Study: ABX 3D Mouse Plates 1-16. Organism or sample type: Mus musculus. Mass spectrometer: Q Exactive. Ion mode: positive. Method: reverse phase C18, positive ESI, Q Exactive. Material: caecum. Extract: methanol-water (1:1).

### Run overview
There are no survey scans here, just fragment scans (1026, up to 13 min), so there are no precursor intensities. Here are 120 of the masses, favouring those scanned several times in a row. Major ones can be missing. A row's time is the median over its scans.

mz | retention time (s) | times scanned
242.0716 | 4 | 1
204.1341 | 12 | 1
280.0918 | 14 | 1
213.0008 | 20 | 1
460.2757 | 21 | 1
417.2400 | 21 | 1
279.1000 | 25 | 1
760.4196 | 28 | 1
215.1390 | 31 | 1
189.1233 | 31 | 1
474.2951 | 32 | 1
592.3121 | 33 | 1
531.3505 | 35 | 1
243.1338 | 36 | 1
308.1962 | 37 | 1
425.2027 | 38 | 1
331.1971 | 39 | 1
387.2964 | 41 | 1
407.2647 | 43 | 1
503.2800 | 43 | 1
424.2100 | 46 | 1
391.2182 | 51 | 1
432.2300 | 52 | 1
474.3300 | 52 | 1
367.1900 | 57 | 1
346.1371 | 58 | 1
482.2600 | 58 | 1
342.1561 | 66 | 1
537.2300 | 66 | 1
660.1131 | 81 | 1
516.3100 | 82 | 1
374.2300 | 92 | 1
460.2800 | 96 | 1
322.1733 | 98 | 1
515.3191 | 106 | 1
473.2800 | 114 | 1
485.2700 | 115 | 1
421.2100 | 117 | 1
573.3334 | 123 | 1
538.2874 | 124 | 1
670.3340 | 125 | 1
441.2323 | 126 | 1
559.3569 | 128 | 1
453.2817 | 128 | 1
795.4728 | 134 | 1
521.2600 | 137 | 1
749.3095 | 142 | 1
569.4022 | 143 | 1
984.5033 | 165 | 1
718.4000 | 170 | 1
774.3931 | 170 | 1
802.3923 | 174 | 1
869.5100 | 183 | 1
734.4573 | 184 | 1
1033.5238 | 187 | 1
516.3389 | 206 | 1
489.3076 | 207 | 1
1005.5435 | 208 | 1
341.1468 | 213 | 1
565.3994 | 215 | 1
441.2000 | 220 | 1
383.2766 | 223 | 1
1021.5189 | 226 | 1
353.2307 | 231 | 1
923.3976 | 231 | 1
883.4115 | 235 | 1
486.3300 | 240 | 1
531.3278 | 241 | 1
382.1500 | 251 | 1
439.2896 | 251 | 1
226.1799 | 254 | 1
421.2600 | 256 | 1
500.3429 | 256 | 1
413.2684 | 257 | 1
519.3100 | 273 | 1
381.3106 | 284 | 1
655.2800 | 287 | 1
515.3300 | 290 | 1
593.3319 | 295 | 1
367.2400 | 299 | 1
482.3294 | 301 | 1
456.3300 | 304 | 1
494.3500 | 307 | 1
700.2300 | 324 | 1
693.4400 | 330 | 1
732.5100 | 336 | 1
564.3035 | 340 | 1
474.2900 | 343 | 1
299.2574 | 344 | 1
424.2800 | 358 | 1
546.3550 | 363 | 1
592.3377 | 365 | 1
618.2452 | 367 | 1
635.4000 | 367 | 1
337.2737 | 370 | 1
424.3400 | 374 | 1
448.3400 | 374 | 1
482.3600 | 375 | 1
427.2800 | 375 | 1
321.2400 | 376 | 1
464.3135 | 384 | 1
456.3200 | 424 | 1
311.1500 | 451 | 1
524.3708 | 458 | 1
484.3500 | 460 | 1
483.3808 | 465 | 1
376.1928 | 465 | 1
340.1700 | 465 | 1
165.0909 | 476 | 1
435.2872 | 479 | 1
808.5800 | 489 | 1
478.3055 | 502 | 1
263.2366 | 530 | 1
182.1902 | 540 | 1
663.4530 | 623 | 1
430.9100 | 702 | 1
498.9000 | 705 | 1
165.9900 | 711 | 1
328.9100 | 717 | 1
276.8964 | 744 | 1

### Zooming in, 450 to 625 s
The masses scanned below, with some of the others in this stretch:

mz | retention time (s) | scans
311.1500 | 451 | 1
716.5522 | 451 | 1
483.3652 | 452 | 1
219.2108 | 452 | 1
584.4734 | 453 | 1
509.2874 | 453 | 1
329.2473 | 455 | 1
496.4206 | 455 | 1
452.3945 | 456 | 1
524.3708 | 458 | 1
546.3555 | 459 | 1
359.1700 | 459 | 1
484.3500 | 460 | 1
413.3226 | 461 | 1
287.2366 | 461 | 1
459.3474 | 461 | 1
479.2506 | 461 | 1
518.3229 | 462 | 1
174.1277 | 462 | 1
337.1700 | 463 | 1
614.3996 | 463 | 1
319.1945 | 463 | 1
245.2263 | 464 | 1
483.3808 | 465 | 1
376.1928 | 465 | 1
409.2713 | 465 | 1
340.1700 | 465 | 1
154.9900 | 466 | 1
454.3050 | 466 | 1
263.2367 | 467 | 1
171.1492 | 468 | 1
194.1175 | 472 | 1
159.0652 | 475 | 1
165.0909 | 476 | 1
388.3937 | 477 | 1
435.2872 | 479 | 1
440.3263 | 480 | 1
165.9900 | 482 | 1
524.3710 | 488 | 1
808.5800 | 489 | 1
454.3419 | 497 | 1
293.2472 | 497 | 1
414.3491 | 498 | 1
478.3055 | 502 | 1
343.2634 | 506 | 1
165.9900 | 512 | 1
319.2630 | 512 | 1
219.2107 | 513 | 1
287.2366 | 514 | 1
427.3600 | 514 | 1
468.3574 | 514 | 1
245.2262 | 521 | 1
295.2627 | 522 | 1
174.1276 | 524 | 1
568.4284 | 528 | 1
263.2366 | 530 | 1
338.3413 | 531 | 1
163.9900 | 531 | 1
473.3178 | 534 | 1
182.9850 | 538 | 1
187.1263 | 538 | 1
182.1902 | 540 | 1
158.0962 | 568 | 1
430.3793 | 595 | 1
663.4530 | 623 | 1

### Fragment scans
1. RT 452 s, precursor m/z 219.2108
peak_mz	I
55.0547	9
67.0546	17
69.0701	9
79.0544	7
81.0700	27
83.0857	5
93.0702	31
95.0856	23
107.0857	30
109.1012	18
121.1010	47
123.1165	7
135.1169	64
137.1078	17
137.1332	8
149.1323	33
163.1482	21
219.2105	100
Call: Assigned product ions: 135.1169 C10H15+, 121.1010 C9H13+. Composition C16H27+; not identified further.

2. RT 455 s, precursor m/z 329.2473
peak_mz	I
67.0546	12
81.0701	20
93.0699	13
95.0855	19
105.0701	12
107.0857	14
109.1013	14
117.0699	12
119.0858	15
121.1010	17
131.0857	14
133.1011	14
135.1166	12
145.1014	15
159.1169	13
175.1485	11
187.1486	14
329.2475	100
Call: Composition C22H33O2+; not identified further.

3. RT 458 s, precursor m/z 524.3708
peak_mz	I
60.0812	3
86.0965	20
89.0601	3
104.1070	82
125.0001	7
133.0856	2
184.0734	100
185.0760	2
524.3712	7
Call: [M+H]+ of LPC 18:0, C26H54NO7P (rule-based lipid annotation). The spectrum gives chain length, not branching or attachment site.

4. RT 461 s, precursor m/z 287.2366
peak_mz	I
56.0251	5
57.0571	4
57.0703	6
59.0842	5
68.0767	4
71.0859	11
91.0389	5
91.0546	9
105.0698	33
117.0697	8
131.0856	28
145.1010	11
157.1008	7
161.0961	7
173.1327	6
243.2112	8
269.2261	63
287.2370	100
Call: Assigned ions: 269.2261 C20H29+, 145.1010 C11H13+, 131.0856 C10H11+, 105.0698 C8H9+, 91.0546 C7H7+, 71.0859 C5H11+. Composition C20H31O+; not identified further. Likely class: Fatty Acyls.

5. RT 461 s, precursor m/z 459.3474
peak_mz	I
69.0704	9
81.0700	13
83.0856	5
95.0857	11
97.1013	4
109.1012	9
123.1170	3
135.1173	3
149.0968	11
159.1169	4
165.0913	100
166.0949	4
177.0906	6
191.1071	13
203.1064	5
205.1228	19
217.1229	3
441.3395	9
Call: Composition C29H47O4+; not identified further.

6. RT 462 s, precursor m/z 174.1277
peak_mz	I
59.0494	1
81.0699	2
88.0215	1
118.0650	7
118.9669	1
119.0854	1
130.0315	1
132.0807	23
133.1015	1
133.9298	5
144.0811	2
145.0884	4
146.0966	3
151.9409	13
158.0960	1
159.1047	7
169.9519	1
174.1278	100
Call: Precursor loses C2H4 to 146.0966, C3H6 to 132.0807, C4H8 to 118.0650. [M+H]+ of C12H15N, probably 2,2,4-Trimethyl-1,2-dihydroquinoline, CC1=CC(C)(C)Nc2ccccc21.
Candidates for C12H15N [M+H]+, with the chance of each:
- 2,2,4-Trimethyl-1,2-dihydroquinoline, CC1=CC(C)(C)Nc2ccccc21, p=0.79
- not listed, p=0.21

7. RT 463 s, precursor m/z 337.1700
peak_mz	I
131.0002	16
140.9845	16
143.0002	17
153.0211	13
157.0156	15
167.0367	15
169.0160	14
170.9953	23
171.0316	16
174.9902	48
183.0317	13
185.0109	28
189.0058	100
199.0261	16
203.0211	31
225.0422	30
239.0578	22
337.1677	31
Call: Probably not a sample metabolite as such: nickel adduct ion, NiC15H35O2S+.

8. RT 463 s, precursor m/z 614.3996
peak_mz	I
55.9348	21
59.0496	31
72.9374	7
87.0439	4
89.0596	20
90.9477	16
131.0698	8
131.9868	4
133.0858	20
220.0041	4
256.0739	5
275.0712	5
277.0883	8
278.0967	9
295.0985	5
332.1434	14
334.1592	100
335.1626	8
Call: By mass alone: 133.0858 C6H13O3+, 89.0596 C4H9O2+, 59.0496 C3H7O+. No formula scored well. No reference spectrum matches.

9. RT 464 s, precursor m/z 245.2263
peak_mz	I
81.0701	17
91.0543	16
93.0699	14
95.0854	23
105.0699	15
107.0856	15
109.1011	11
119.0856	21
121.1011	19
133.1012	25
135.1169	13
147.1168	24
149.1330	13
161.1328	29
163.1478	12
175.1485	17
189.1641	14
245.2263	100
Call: Fragment formulas: 161.1328 C12H17+, 147.1168 C11H15+, 133.1012 C10H13+. Composition C18H29+; not identified further.

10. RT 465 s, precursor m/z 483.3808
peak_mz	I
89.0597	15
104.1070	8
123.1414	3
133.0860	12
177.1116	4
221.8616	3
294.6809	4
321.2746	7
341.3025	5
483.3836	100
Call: Best ion formula, uncertain: C30H52NaO3+. A better scan would help confirm this.

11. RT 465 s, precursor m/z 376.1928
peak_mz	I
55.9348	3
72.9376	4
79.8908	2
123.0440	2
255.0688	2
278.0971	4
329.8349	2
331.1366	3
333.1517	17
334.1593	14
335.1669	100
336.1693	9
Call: Tentative formulas, best first: C21H30NO3S+ 0.33. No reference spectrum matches.

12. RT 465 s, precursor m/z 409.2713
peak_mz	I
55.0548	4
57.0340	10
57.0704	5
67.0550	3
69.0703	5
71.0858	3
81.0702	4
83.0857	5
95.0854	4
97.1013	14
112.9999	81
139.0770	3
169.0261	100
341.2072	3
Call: Likely formula C20H41O6P ([M+H]+, ion C20H42O6P+).
Candidates for C20H41O6P [M+H]+, with the chance of each:
- CCCCCCCCCCCCCCCC1OCC(COP(=O)(O)OC)O1 (in silico), p=0.19
- not listed, p=0.81

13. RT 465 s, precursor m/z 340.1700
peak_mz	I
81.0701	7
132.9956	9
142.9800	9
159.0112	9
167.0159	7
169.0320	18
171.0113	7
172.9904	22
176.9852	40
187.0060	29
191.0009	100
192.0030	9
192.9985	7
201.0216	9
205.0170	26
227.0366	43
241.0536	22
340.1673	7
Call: By mass alone: 81.0701 C6H9+. No formula scored well. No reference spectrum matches.

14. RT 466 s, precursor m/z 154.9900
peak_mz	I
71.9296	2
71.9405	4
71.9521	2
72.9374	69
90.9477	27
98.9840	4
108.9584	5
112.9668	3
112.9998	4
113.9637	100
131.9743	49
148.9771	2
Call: Reads as inorganic or metal-containing ion.

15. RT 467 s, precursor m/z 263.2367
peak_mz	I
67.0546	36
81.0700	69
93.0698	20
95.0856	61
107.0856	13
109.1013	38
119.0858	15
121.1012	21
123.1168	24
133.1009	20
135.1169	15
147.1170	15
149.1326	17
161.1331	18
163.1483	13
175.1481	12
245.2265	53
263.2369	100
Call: Precursor loses H2O to 245.2265. Peaks explained: 245.2265 C18H29+, 95.0856 C7H11+, 81.0700 C6H9+. Composition C18H31O+; not identified further.

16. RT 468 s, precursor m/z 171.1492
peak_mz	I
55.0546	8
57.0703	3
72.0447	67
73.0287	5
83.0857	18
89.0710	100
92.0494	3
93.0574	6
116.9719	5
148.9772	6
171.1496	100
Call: Likely formula C9H18N2O ([M+H]+, ion C9H19N2O+).
Candidates for C9H18N2O [M+H]+, with the chance of each:
- 3-Cyclohexyl-1,1-dimethylurea, CN(C)C(=O)NC1CCCCC1, p=0.28
- not listed, p=0.72

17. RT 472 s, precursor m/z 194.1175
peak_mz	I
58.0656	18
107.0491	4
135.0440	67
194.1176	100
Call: Precursor loses C3H9N to 135.0440. Assigned product ions: 135.0440 C8H7O2+, 107.0491 C7H7O+, 58.0656 C3H8N+. [M]+ of C11H16NO2; best candidate, uncertain: (4-carboxyphenyl)methyl-trimethylazanium, C[N+](C)(C)Cc1ccc(C(=O)O)cc1.
Candidates for C11H16NO2 [M]+, with the chance of each:
- (4-carboxyphenyl)methyl-trimethylazanium, C[N+](C)(C)Cc1ccc(C(=O)O)cc1, p=0.58
- (3-carboxyphenyl)methyl-trimethylazanium, C[N+](C)(C)Cc1cccc(C(=O)O)c1, p=0.06
- not listed, p=0.36

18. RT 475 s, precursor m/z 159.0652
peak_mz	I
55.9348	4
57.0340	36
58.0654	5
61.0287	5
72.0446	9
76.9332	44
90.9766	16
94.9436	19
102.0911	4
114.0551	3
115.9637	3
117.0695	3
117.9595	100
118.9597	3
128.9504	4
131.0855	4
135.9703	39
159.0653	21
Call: Best ion formula, uncertain: C7H11O4+. A better scan would help confirm this.

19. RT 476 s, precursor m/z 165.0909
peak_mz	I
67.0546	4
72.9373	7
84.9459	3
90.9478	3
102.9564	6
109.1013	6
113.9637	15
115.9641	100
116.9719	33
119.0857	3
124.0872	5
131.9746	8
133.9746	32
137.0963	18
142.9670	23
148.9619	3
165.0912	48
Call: Precursor loses CO to 137.0963. Best ion formula, uncertain: C10H13O2+. Some main peaks are unassigned, so the spectrum may be mixed.

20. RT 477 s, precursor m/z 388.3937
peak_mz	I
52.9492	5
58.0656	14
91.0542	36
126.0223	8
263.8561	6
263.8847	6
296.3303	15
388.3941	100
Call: Assigned ions: 296.3303 C20H42N+, 91.0542 C7H7+. N-Benzyldimethylstearyl ammonium, CCCCCCCCCCCCCCCCCC[N+](C)(C)Cc1ccccc1 or a close isomer (C27H50N, [M]+).

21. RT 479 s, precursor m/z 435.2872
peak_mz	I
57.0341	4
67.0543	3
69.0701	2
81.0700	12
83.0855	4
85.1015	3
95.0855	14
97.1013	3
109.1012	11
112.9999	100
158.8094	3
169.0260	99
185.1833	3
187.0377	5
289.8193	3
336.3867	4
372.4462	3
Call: Assigned ions: 169.0260 C4H10O5P+, 112.9999 CH6O4P+, 95.0855 C7H11+. Likely formula C22H43O6P ([M+H]+, ion C22H44O6P+).
Candidates for C22H43O6P [M+H]+, with the chance of each:
- CCCCCCCCC=CCCCCCCC=COCC(O)COP(=O)(O)OC (in silico), p=0.15
- not listed, p=0.85

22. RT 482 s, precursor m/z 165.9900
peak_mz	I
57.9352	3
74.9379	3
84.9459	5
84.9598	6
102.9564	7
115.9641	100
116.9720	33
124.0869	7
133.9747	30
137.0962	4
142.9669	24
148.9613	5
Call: Reads as inorganic or metal-containing ion.

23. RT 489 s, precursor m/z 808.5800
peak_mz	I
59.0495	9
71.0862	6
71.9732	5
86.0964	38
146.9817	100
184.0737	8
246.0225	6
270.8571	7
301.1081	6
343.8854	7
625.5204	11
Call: Likely formula C44H84NO8P ([M+Na]+, ion C44H84NNaO8P+). Likely class: Glycerophospholipids.

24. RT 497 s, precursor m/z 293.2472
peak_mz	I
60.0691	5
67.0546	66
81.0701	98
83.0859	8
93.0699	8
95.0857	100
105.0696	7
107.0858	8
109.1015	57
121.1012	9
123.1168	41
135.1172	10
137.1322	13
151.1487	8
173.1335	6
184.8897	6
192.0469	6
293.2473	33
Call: Composition C19H33O2+; not identified further.

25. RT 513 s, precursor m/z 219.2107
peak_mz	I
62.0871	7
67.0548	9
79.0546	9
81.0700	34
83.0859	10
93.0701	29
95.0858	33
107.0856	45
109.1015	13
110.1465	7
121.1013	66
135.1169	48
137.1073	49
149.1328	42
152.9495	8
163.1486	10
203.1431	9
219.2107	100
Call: Fragment formulas: 149.1328 C11H17+, 135.1169 C10H15+, 121.1013 C9H13+, 107.0856 C8H11+, 95.0858 C7H11+, 81.0700 C6H9+. Composition C16H27+; not identified further.

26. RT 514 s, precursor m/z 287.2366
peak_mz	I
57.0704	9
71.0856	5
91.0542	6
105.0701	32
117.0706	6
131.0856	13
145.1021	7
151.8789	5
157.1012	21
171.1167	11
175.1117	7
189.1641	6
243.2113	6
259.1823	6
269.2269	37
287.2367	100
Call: Composition C20H31O+; not identified further.

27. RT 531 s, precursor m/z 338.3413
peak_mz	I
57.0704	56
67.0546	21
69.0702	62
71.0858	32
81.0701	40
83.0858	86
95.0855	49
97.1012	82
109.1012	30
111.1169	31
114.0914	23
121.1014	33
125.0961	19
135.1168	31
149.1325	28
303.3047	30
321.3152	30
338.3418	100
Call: Fragments: 97.1012 C7H13+, 83.0858 C6H11+, 69.0702 C5H9+. Lipid FA 22:1 amide (C22H43NO, [M+H]+), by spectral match. Double-bond position and branching are not determined.

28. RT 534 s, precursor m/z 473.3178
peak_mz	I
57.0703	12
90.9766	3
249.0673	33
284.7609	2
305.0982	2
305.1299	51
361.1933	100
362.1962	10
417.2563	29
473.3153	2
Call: Assigned product ions: 361.1933 C21H30O3P+, 305.1299 C17H22O3P+, 249.0673 C13H14O3P+. Likely formula C29H45O3P ([M+H]+, ion C29H46O3P+). Likely class: Benzene and substituted derivatives.
Candidates for C29H45O3P [M+H]+, with the chance of each:
- CC(C)(C)c1ccc(OP(C)(=O)Oc2ccc(C(C)(C)C)cc2C(C)(C)C)c(C(C)(C)C)c1, p=0.25
- bis(2,4-ditert-butylphenyl) methyl phosphite, COP(Oc1ccc(C(C)(C)C)cc1C(C)(C)C)Oc1ccc(C(C)(C)C)cc1C(C)(C)C, p=0.14
- Cc1cc(C(C)(C)C)c(OP(O)Oc2ccc(C(C)(C)C)cc2C(C)(C)C)c(C(C)(C)C)c1, p=0.11
- not listed, p=0.50

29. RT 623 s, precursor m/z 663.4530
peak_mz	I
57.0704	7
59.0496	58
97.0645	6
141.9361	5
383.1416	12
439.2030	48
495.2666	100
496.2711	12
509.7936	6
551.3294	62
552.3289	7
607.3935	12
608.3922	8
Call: Tentative: Tris(2,4-di-tert-butylphenyl)phosphate (C42H63O4P, [M+H]+), CC(C)(C)c1ccc(OP(=O)(Oc2ccc(C(C)(C)C)cc2C(C)(C)C)Oc2ccc(C(C)(C)C)cc2C(C)(C)C)c(C(C)(C)C)c1, or a close isomer.

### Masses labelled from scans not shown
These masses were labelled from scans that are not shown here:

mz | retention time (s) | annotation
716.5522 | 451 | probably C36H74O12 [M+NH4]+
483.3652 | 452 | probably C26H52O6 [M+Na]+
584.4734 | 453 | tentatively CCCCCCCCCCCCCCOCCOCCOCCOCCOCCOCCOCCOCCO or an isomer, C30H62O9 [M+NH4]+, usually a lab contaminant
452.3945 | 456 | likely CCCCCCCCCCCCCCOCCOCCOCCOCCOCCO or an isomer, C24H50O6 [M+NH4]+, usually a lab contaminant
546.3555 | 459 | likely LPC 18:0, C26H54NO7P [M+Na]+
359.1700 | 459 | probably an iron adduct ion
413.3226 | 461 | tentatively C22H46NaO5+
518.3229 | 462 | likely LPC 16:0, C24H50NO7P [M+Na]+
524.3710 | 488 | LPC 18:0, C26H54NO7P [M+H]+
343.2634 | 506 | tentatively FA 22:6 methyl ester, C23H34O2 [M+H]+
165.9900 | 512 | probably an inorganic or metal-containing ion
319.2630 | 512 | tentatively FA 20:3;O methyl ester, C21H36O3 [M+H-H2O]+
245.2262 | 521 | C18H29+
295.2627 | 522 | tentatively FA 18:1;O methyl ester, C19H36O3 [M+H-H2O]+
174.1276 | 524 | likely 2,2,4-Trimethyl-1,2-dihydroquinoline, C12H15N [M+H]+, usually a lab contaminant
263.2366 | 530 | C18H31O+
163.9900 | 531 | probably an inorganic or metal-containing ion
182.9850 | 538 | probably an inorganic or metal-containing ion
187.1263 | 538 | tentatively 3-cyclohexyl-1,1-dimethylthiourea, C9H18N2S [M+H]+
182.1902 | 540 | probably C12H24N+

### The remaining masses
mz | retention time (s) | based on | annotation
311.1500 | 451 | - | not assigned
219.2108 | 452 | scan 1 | C16H27+
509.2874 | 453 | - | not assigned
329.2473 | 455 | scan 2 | C22H33O2+
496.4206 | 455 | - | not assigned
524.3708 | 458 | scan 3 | LPC 18:0, C26H54NO7P [M+H]+
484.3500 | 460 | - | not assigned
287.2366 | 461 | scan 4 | C20H31O+
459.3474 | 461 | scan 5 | C29H47O4+
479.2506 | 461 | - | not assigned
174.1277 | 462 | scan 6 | likely 2,2,4-Trimethyl-1,2-dihydroquinoline, C12H15N [M+H]+, usually a lab contaminant
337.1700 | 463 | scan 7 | probably a nickel adduct ion
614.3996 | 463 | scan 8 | not assigned
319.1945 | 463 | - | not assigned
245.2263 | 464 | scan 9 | C18H29+
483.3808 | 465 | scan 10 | tentatively C30H52NaO3+
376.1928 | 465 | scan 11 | not assigned
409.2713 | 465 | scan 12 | probably C20H41O6P [M+H]+
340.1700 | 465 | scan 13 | not assigned
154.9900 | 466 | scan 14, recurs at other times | probably an inorganic or metal-containing ion (perhaps background, or a peak's tail)
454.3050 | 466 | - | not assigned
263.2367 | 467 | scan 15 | C18H31O+
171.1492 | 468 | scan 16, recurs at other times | probably C9H18N2O [M+H]+ (perhaps background, or a peak's tail)
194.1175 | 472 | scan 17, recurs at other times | tentatively (4-carboxyphenyl)methyl-trimethylazanium, C11H16NO2 [M]+, usually a lab contaminant (perhaps background, or a peak's tail)
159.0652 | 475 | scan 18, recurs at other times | tentatively C7H11O4+ (perhaps background, or a peak's tail)
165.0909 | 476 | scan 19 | tentatively C10H13O2+ (the spectrum may be mixed)
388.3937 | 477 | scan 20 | N-Benzyldimethylstearyl ammonium or an isomer, C27H50N [M]+, usually a lab contaminant
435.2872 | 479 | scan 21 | probably C22H43O6P [M+H]+
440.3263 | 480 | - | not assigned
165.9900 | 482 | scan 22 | probably an inorganic or metal-containing ion
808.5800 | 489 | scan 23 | probably C44H84NO8P [M+Na]+
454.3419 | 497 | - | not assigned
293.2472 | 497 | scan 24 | C19H33O2+
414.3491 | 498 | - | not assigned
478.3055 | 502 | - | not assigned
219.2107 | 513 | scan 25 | C16H27+
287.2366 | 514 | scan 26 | C20H31O+
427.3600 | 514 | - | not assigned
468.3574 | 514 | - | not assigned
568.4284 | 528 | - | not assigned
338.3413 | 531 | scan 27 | putatively FA 22:1 amide, C22H43NO [M+H]+, usually a lab contaminant
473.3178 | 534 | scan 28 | probably C29H45O3P [M+H]+
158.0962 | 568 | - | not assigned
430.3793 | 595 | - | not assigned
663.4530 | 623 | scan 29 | tentatively Tris(2,4-di-tert-butylphenyl)phosphate or an isomer, C42H63O4P [M+H]+, usually a lab contaminant